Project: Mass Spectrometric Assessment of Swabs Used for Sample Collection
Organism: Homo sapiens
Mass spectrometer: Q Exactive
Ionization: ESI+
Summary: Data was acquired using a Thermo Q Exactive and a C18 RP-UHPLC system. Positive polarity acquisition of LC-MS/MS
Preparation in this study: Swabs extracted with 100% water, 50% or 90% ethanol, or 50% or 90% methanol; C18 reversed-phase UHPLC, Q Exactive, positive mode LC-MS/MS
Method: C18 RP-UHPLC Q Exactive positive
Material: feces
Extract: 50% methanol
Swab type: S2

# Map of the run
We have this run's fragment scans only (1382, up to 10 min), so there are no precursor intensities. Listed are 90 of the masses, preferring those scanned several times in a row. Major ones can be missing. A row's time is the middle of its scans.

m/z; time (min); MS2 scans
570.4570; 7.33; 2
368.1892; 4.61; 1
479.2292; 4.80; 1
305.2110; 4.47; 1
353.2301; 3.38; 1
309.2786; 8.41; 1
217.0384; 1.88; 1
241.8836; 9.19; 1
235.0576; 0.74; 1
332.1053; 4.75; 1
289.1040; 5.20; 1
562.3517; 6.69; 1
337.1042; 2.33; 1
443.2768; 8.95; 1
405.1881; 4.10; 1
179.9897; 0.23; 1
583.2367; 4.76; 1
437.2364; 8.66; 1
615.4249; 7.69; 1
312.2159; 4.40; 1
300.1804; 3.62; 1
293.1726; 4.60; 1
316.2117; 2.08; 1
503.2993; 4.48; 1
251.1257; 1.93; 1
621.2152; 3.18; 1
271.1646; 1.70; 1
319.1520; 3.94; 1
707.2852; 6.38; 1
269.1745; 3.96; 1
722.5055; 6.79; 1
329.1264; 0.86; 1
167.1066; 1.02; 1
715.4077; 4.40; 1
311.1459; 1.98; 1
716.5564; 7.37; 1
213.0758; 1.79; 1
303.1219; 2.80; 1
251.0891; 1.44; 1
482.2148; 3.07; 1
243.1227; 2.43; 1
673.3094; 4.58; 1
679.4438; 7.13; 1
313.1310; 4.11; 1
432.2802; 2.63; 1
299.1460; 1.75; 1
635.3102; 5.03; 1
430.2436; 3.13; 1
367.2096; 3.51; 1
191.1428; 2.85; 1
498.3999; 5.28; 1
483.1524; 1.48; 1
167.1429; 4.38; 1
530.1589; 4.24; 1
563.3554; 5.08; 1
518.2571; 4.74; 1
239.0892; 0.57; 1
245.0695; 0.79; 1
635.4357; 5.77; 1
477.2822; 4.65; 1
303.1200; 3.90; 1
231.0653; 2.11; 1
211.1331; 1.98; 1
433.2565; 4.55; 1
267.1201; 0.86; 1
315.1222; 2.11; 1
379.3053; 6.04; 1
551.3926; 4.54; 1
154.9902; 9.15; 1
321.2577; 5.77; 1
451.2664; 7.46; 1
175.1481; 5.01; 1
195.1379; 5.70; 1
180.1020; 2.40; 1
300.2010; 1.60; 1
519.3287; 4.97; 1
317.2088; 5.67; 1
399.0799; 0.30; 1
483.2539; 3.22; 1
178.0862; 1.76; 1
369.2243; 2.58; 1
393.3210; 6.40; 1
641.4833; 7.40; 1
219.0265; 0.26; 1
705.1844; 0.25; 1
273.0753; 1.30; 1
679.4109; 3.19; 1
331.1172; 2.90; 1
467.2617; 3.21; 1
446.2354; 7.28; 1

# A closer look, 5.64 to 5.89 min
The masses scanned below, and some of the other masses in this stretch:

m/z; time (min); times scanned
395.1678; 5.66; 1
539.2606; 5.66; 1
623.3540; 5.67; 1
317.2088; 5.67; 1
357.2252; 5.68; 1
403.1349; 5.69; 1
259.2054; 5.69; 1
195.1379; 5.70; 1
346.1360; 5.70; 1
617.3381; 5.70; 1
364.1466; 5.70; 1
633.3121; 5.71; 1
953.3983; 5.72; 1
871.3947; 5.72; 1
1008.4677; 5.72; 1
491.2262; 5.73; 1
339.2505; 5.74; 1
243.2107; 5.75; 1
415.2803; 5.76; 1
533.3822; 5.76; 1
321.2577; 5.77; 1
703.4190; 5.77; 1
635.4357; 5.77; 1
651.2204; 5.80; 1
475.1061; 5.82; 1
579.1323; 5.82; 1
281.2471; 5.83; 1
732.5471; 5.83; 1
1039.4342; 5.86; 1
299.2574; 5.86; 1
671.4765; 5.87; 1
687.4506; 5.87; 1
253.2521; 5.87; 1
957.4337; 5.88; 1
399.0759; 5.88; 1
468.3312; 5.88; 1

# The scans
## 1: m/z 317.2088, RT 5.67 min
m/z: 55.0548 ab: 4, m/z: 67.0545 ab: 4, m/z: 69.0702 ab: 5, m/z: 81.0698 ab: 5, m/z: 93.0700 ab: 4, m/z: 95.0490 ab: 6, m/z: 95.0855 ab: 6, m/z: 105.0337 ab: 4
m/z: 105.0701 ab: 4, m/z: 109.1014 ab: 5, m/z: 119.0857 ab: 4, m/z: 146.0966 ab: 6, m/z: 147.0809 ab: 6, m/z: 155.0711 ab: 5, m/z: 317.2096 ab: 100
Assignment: Tentative composition C18H30NaO3+. This ion alone may not settle the call. Estimated probability 0.88.
Annotated peaks: 317.2096 = precursor; 155.0711 = C8H11O3+; 147.0809 = C10H11O+; 119.0857 = C9H11+; 109.1014 = C8H13+; 105.0701 = C8H9+; 105.0337 = C7H5O+; 95.0855 = C7H11+; 95.0490 = C6H7O+; 93.0700 = C7H9+; 81.0698 = C6H9+; 69.0702 = C5H9+; 67.0545 = C5H7+; 55.0548 = C4H7+

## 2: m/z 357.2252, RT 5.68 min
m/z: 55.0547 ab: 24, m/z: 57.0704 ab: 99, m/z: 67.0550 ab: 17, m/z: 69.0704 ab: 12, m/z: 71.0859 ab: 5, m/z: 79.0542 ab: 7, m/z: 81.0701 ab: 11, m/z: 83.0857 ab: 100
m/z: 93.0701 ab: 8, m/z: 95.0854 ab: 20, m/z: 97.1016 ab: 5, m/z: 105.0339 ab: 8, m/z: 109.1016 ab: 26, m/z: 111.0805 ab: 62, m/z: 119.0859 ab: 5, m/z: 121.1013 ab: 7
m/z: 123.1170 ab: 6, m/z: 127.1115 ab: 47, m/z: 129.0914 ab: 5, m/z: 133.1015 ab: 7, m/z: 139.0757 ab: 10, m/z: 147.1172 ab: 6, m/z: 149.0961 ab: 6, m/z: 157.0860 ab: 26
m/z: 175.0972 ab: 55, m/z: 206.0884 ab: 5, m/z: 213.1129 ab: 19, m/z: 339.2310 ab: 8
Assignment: Tentative composition C19H33O6+. Estimated probability 0.69.
Annotated peaks: 213.1129 = C11H17O4+; 175.0972 = C8H15O4+; 157.0860 = C8H13O3+; 149.0961 = C10H13O+; 147.1172 = C11H15+; 139.0757 = C8H11O2+; 133.1015 = C10H13+; 129.0914 = C7H13O2+; 127.1115 = C8H15O+; 123.1170 = C9H15+; 121.1013 = C9H13+; 119.0859 = C9H11+; 111.0805 = C7H11O+; 109.1016 = C8H13+; 105.0339 = C7H5O+; 97.1016 = C7H13+; 95.0854 = C7H11+; 93.0701 = C7H9+; 83.0857 = C6H11+; 81.0701 = C6H9+; 79.0542 = C6H7+; 71.0859 = C5H11+; 69.0704 = C5H9+; 67.0550 = C5H7+; 57.0704 = C4H9+; 55.0547 = C4H7+

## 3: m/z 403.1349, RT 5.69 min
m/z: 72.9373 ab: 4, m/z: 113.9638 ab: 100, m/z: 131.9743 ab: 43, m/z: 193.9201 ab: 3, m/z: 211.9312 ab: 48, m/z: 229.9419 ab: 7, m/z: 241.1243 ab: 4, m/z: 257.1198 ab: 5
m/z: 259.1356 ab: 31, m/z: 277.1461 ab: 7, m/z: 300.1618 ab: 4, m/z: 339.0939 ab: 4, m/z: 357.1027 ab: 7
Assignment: Probably not a sample metabolite as such: iron adduct ion, FeC16H31N2O4S+. Estimated probability 0.83.

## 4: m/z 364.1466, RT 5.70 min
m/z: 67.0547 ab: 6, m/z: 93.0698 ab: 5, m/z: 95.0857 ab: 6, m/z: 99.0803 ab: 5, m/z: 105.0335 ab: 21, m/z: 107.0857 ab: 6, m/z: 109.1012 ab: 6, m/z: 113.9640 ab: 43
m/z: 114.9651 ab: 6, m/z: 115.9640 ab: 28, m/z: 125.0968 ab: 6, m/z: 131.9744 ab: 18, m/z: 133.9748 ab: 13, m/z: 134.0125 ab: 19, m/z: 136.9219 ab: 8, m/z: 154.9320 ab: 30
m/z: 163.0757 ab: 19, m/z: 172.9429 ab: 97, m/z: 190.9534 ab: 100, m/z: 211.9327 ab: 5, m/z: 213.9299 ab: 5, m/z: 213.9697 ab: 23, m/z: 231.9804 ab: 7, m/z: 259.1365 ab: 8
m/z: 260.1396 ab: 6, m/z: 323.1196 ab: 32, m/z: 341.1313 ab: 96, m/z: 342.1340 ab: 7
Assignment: Small ions: 125.0968 C8H13O+, 109.1012 C8H13+, 107.0857 C8H11+, 95.0857 C7H11+, 93.0698 C7H9+, 67.0547 C5H7+.

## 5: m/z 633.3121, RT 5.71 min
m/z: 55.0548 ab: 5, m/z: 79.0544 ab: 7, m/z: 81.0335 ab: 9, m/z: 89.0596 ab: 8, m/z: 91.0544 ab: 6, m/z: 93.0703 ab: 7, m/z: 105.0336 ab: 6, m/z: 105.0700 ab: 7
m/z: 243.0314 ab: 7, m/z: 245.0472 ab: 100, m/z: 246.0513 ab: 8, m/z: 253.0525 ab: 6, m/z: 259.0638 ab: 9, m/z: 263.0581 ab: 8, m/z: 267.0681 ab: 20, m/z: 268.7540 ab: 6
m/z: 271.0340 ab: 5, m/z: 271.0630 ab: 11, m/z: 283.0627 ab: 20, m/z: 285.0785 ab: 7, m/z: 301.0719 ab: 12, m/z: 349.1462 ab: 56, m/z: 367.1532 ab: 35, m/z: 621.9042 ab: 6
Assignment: Small ions: 105.0700 C8H9+, 93.0703 C7H9+, 91.0544 C7H7+, 89.0596 C4H9O2+, 81.0335 C5H5O+, 79.0544 C6H7+.

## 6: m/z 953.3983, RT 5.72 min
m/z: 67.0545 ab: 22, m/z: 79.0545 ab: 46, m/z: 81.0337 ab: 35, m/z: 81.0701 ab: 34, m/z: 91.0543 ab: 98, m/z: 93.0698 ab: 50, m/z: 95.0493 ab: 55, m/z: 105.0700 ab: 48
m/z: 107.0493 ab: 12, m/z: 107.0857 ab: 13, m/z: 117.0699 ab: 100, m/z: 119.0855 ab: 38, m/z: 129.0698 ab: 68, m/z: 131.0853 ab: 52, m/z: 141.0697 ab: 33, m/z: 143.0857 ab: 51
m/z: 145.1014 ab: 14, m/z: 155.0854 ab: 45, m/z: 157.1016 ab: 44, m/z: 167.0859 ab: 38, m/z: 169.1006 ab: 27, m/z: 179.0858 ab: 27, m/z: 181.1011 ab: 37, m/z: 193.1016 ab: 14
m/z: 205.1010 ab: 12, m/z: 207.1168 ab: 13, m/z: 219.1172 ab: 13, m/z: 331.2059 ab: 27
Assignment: Small ions: 169.1006 C13H13+, 157.1016 C12H13+, 155.0854 C12H11+, 145.1014 C11H13+, 143.0857 C11H11+, 141.0697 C11H9+, 131.0853 C10H11+, 129.0698 C10H9+, 119.0855 C9H11+, 117.0699 C9H9+, 107.0857 C8H11+, 107.0493 C7H7O+, 105.0700 C8H9+, 95.0493 C6H7O+, 93.0698 C7H9+, 91.0543 C7H7+, 81.0701 C6H9+, 81.0337 C5H5O+, 79.0545 C6H7+, 67.0545 C5H7+. Often a marker: 91.0543 (benzyl or tropylium); isomers are possible.

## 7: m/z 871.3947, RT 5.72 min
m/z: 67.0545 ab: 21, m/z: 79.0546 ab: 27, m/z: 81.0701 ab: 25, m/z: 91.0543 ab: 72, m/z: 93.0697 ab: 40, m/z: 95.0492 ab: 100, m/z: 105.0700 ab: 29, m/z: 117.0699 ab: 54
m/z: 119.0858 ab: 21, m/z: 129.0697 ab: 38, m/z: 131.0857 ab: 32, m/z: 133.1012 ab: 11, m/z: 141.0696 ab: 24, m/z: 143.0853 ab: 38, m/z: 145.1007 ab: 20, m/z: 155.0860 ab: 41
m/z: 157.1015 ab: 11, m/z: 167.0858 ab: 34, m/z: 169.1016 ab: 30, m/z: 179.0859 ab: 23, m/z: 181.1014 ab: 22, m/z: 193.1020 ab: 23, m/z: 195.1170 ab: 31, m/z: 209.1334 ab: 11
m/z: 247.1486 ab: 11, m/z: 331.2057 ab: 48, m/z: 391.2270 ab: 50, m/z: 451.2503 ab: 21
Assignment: Small ions: 169.1016 C13H13+, 157.1015 C12H13+, 155.0860 C12H11+, 145.1007 C11H13+, 143.0853 C11H11+, 141.0696 C11H9+, 133.1012 C10H13+, 131.0857 C10H11+, 129.0697 C10H9+, 119.0858 C9H11+, 117.0699 C9H9+, 105.0700 C8H9+, 95.0492 C6H7O+, 93.0697 C7H9+, 91.0543 C7H7+, 81.0701 C6H9+, 79.0546 C6H7+, 67.0545 C5H7+. Often a marker: 91.0543 (benzyl or tropylium); isomers are possible.

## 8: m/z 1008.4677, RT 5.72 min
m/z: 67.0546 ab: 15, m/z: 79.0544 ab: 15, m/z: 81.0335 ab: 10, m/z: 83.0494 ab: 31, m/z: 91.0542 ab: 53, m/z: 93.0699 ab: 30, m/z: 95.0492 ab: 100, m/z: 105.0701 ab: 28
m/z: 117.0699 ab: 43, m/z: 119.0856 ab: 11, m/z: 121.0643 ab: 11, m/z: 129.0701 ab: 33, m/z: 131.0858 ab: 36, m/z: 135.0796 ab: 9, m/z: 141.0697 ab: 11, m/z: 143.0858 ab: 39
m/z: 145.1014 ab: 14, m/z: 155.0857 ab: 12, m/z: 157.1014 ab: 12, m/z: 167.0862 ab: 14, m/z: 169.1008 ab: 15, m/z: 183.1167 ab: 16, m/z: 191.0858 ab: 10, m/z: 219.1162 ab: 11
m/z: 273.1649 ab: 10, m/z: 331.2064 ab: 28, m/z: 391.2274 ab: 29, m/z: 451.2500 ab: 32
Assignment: Small ions: 169.1008 C13H13+, 167.0862 C13H11+, 157.1014 C12H13+, 155.0857 C12H11+, 145.1014 C11H13+, 143.0858 C11H11+, 141.0697 C11H9+, 131.0858 C10H11+, 129.0701 C10H9+, 119.0856 C9H11+, 117.0699 C9H9+, 105.0701 C8H9+, 95.0492 C6H7O+, 93.0699 C7H9+, 91.0542 C7H7+, 83.0494 C5H7O+, 81.0335 C5H5O+, 79.0544 C6H7+, 67.0546 C5H7+. Often a marker: 91.0542 (benzyl or tropylium); isomers are possible.

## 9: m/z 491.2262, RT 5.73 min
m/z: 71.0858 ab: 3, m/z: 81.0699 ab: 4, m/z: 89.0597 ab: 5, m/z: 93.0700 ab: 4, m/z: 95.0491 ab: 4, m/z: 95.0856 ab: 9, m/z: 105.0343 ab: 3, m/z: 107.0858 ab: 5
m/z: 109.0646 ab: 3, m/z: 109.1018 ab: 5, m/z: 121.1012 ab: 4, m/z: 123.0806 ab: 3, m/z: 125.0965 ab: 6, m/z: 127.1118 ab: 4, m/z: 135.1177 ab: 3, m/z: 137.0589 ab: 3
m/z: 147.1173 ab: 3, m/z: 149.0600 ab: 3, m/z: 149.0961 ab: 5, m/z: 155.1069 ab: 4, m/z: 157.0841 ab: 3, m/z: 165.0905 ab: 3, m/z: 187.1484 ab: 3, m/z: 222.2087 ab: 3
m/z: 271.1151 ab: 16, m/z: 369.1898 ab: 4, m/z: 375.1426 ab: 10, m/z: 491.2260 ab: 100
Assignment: Ion C24H36NaO9+, likely [M+Na]+ of C24H36O9; structure open. This scan alone may not settle the call. Estimated probability 0.82.
Annotated peaks: 491.2260 = precursor; 375.1426 = C18H24NaO7+; 271.1151 = C11H20NaO6+; 187.1484 = C14H19+; 165.0905 = C10H13O2+; 157.0841 = C6H14NaO3+; 155.1069 = C9H15O2+; 149.0961 = C10H13O+; 149.0600 = C9H9O2+; 147.1173 = C11H15+; 137.0589 = C8H9O2+; 135.1177 = C10H15+; 127.1118 = C8H15O+; 125.0965 = C8H13O+; 123.0806 = C8H11O+; 121.1012 = C9H13+; 109.1018 = C8H13+; 109.0646 = C7H9O+; 107.0858 = C8H11+; 105.0343 = C7H5O+; 95.0856 = C7H11+; 95.0491 = C6H7O+; 93.0700 = C7H9+; 89.0597 = C4H9O2+; 81.0699 = C6H9+; 71.0858 = C5H11+

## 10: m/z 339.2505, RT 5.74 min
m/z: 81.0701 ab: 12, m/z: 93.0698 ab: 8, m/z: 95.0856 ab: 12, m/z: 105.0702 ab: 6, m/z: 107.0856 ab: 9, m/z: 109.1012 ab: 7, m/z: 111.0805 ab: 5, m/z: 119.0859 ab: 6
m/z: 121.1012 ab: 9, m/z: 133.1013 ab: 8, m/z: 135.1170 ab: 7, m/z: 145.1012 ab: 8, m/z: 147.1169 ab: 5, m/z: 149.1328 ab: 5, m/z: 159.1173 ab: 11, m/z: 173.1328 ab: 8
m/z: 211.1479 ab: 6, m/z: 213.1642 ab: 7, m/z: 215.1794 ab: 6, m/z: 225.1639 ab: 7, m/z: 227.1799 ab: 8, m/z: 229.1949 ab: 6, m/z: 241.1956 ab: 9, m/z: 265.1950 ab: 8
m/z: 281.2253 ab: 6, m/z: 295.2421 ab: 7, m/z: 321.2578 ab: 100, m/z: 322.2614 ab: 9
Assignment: Tentative composition C18H36NaO4+. The call may need more than this one scan.

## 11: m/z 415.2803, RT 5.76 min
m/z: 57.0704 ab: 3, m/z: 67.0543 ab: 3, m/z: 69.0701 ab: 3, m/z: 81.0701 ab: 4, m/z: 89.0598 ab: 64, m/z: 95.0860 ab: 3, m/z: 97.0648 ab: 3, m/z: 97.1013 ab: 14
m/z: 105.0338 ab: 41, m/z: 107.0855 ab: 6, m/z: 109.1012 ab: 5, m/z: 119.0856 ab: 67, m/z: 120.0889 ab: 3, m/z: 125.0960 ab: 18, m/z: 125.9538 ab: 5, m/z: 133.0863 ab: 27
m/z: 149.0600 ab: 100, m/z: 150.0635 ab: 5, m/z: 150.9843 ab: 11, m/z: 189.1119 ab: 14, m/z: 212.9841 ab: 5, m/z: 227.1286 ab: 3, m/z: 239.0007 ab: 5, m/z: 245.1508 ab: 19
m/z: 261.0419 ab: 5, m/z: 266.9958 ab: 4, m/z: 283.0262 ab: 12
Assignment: Composition C24H40NaO4+; not identified further. This scan alone may not settle the call. Estimated probability 0.96.
Candidates for C24H40O4 [M+Na]+, with the chance of each: ChenoDeoxyCholic acid, CC(CCC(=O)O)C1CCC2C3C(O)CC4CC(O)CCC4(C)C3CCC12C 27%; other 73%
Annotated peaks: 245.1508 = C14H22NaO2+; 189.1119 = C9H17O4+; 149.0600 = C9H9O2+; 125.0960 = C8H13O+; 119.0856 = C9H11+; 109.1012 = C8H13+; 107.0855 = C8H11+; 105.0338 = C7H5O+; 97.1013 = C7H13+; 81.0701 = C6H9+

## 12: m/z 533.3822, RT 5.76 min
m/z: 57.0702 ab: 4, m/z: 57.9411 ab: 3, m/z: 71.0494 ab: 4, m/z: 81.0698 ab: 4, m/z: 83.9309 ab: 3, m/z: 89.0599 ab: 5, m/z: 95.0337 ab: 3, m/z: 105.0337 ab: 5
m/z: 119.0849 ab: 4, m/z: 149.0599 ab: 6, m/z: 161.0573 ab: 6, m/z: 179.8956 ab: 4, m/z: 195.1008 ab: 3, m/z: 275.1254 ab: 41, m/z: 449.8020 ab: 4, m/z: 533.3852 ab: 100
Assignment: Small ions: 119.0849 C9H11+, 89.0599 C4H9O2+, 81.0698 C6H9+, 71.0494 C4H7O+, 57.0702 C4H9+.

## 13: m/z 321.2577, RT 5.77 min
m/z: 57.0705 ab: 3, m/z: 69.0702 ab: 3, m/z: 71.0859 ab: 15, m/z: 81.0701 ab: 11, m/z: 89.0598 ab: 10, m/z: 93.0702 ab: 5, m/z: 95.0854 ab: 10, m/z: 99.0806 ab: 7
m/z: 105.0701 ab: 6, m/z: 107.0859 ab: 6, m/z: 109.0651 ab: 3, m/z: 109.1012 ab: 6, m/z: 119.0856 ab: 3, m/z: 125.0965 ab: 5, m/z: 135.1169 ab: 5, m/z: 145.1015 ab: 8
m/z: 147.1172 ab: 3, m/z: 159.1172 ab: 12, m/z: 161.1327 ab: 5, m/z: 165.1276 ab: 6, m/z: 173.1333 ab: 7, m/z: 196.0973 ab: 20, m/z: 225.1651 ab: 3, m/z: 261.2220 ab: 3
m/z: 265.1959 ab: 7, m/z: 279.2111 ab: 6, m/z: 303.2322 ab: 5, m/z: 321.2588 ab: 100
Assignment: Tentative composition C24H33+. The call may need more than this one scan. Estimated probability 0.66.
Candidates for C24H36O2 [M+H-2H2O]+, with the chance of each: CC12CCC(O)CC1=CC(O)C1C2CCC2(C)C(C3=CCCC3)CCC12 23%; CC#CC(C)(O)C1CCC2C3CC=C4CC(O)CCC4(C)C3CCC21C 5%; CC12CCC(C3=CCCC3)CC1=CC(O)C1C2CCC2(C)C(O)CCC12 5%; other 67%
Annotated peaks: 321.2588 = precursor; 279.2111 = C21H27+ loss of C3H6; 265.1959 = C20H25+ loss of C4H8; 173.1333 = C13H17+; 161.1327 = C12H17+; 159.1172 = C12H15+; 147.1172 = C11H15+; 145.1015 = C11H13+; 135.1169 = C10H15+; 119.0856 = C9H11+; 109.1012 = C8H13+; 107.0859 = C8H11+; 105.0701 = C8H9+; 95.0854 = C7H11+; 93.0702 = C7H9+; 81.0701 = C6H9+; 71.0859 = C5H11+; 69.0702 = C5H9+; 57.0705 = C4H9+

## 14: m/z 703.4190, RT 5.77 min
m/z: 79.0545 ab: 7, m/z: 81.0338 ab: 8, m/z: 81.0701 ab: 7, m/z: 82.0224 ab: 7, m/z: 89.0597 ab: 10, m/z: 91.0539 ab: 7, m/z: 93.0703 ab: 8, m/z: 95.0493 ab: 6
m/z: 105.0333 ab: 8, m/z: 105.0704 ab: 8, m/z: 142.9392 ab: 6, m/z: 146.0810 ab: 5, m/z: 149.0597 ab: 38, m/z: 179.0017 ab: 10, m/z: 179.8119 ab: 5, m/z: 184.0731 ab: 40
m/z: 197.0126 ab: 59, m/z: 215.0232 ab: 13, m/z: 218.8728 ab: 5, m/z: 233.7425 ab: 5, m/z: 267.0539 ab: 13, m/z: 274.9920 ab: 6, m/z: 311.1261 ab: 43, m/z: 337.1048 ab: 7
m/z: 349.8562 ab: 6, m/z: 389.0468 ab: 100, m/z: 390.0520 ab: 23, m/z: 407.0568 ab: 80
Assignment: Small ions: 146.0810 C6H12NO3+, 105.0704 C8H9+, 95.0493 C6H7O+, 93.0703 C7H9+, 91.0539 C7H7+, 89.0597 C4H9O2+, 81.0701 C6H9+, 81.0338 C5H5O+, 79.0545 C6H7+.

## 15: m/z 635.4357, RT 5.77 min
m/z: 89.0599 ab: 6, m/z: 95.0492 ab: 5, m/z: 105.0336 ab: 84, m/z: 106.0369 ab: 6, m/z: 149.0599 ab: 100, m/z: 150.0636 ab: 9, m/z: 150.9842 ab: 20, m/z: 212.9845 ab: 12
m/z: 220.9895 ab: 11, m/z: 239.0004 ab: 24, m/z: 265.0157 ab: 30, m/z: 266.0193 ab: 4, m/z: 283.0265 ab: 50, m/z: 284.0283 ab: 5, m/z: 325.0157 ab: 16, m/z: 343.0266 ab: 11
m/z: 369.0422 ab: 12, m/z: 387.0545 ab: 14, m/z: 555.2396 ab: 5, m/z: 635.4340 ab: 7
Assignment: Small ions: 95.0492 C6H7O+, 89.0599 C4H9O2+.

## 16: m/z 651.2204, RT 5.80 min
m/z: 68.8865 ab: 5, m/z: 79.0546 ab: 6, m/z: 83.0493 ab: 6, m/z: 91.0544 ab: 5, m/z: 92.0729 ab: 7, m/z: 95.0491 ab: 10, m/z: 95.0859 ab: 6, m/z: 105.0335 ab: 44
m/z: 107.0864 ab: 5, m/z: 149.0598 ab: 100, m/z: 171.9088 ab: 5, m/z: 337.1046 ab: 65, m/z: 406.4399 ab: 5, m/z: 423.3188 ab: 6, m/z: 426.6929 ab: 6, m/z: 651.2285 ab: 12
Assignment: Tentative composition C36H36NaO10+. Estimated probability 0.87.
Annotated peaks: 337.1046 = C18H18NaO5+; 149.0598 = C9H9O2+; 107.0864 = C8H11+; 105.0335 = C7H5O+; 95.0859 = C7H11+; 95.0491 = C6H7O+; 91.0544 = C7H7+; 83.0493 = C5H7O+; 79.0546 = C6H7+

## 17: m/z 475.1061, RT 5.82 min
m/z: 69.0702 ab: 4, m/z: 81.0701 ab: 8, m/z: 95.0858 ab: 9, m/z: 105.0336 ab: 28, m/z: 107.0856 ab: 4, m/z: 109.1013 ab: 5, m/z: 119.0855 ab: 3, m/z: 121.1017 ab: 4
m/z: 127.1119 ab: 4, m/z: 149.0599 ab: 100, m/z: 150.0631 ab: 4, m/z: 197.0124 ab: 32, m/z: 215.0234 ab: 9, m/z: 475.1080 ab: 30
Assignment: Candidate ion formulas, none certain: C24H19N4O5S+ 0.12. Small ions: 95.0858 C7H11+, 81.0701 C6H9+.

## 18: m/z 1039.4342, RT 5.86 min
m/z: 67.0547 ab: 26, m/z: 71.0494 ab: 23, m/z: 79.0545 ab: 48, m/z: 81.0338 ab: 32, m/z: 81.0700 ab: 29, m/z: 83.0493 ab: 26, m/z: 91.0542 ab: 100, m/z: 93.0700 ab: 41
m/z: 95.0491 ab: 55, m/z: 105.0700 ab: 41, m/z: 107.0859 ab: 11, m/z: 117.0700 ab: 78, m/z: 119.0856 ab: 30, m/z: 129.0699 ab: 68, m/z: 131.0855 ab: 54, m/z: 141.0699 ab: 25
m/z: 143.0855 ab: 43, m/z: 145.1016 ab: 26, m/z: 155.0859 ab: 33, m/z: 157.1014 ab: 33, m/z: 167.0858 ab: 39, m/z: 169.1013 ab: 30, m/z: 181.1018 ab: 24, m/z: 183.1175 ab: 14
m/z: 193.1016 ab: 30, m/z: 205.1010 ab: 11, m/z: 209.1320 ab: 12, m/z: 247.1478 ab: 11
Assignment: Small ions: 169.1013 C13H13+, 157.1014 C12H13+, 155.0859 C12H11+, 145.1016 C11H13+, 143.0855 C11H11+, 141.0699 C11H9+, 131.0855 C10H11+, 129.0699 C10H9+, 119.0856 C9H11+, 117.0700 C9H9+, 107.0859 C8H11+, 105.0700 C8H9+, 95.0491 C6H7O+, 93.0700 C7H9+, 91.0542 C7H7+, 83.0493 C5H7O+, 81.0700 C6H9+, 81.0338 C5H5O+, 79.0545 C6H7+, 71.0494 C4H7O+, 67.0547 C5H7+. Often a marker: 91.0542 (benzyl or tropylium); isomers are possible.

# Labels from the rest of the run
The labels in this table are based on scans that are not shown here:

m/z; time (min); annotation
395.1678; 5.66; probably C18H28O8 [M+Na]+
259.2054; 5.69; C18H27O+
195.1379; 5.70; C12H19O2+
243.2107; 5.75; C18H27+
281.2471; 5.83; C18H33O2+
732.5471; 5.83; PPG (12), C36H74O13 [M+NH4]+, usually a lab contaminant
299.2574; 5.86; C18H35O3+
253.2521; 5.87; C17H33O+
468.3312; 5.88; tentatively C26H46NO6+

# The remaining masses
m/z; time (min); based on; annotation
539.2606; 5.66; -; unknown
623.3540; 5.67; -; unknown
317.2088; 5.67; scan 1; tentatively C18H30NaO3+
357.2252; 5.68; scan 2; tentatively C19H33O6+
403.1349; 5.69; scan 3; probably an iron adduct ion
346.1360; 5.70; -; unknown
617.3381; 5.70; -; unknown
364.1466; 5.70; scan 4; unknown
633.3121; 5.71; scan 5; unknown
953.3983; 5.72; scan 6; unknown
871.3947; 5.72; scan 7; unknown
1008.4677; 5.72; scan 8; unknown
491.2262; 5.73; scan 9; probably C24H36O9 [M+Na]+
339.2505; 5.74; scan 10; tentatively C18H36NaO4+
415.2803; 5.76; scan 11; probably C24H40NaO4+
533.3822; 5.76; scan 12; unknown
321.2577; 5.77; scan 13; tentatively C24H33+
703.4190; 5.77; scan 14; unknown
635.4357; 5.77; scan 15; unknown
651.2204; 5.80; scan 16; tentatively C36H36NaO10+
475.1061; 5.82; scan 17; unknown
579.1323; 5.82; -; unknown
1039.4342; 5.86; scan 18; unknown
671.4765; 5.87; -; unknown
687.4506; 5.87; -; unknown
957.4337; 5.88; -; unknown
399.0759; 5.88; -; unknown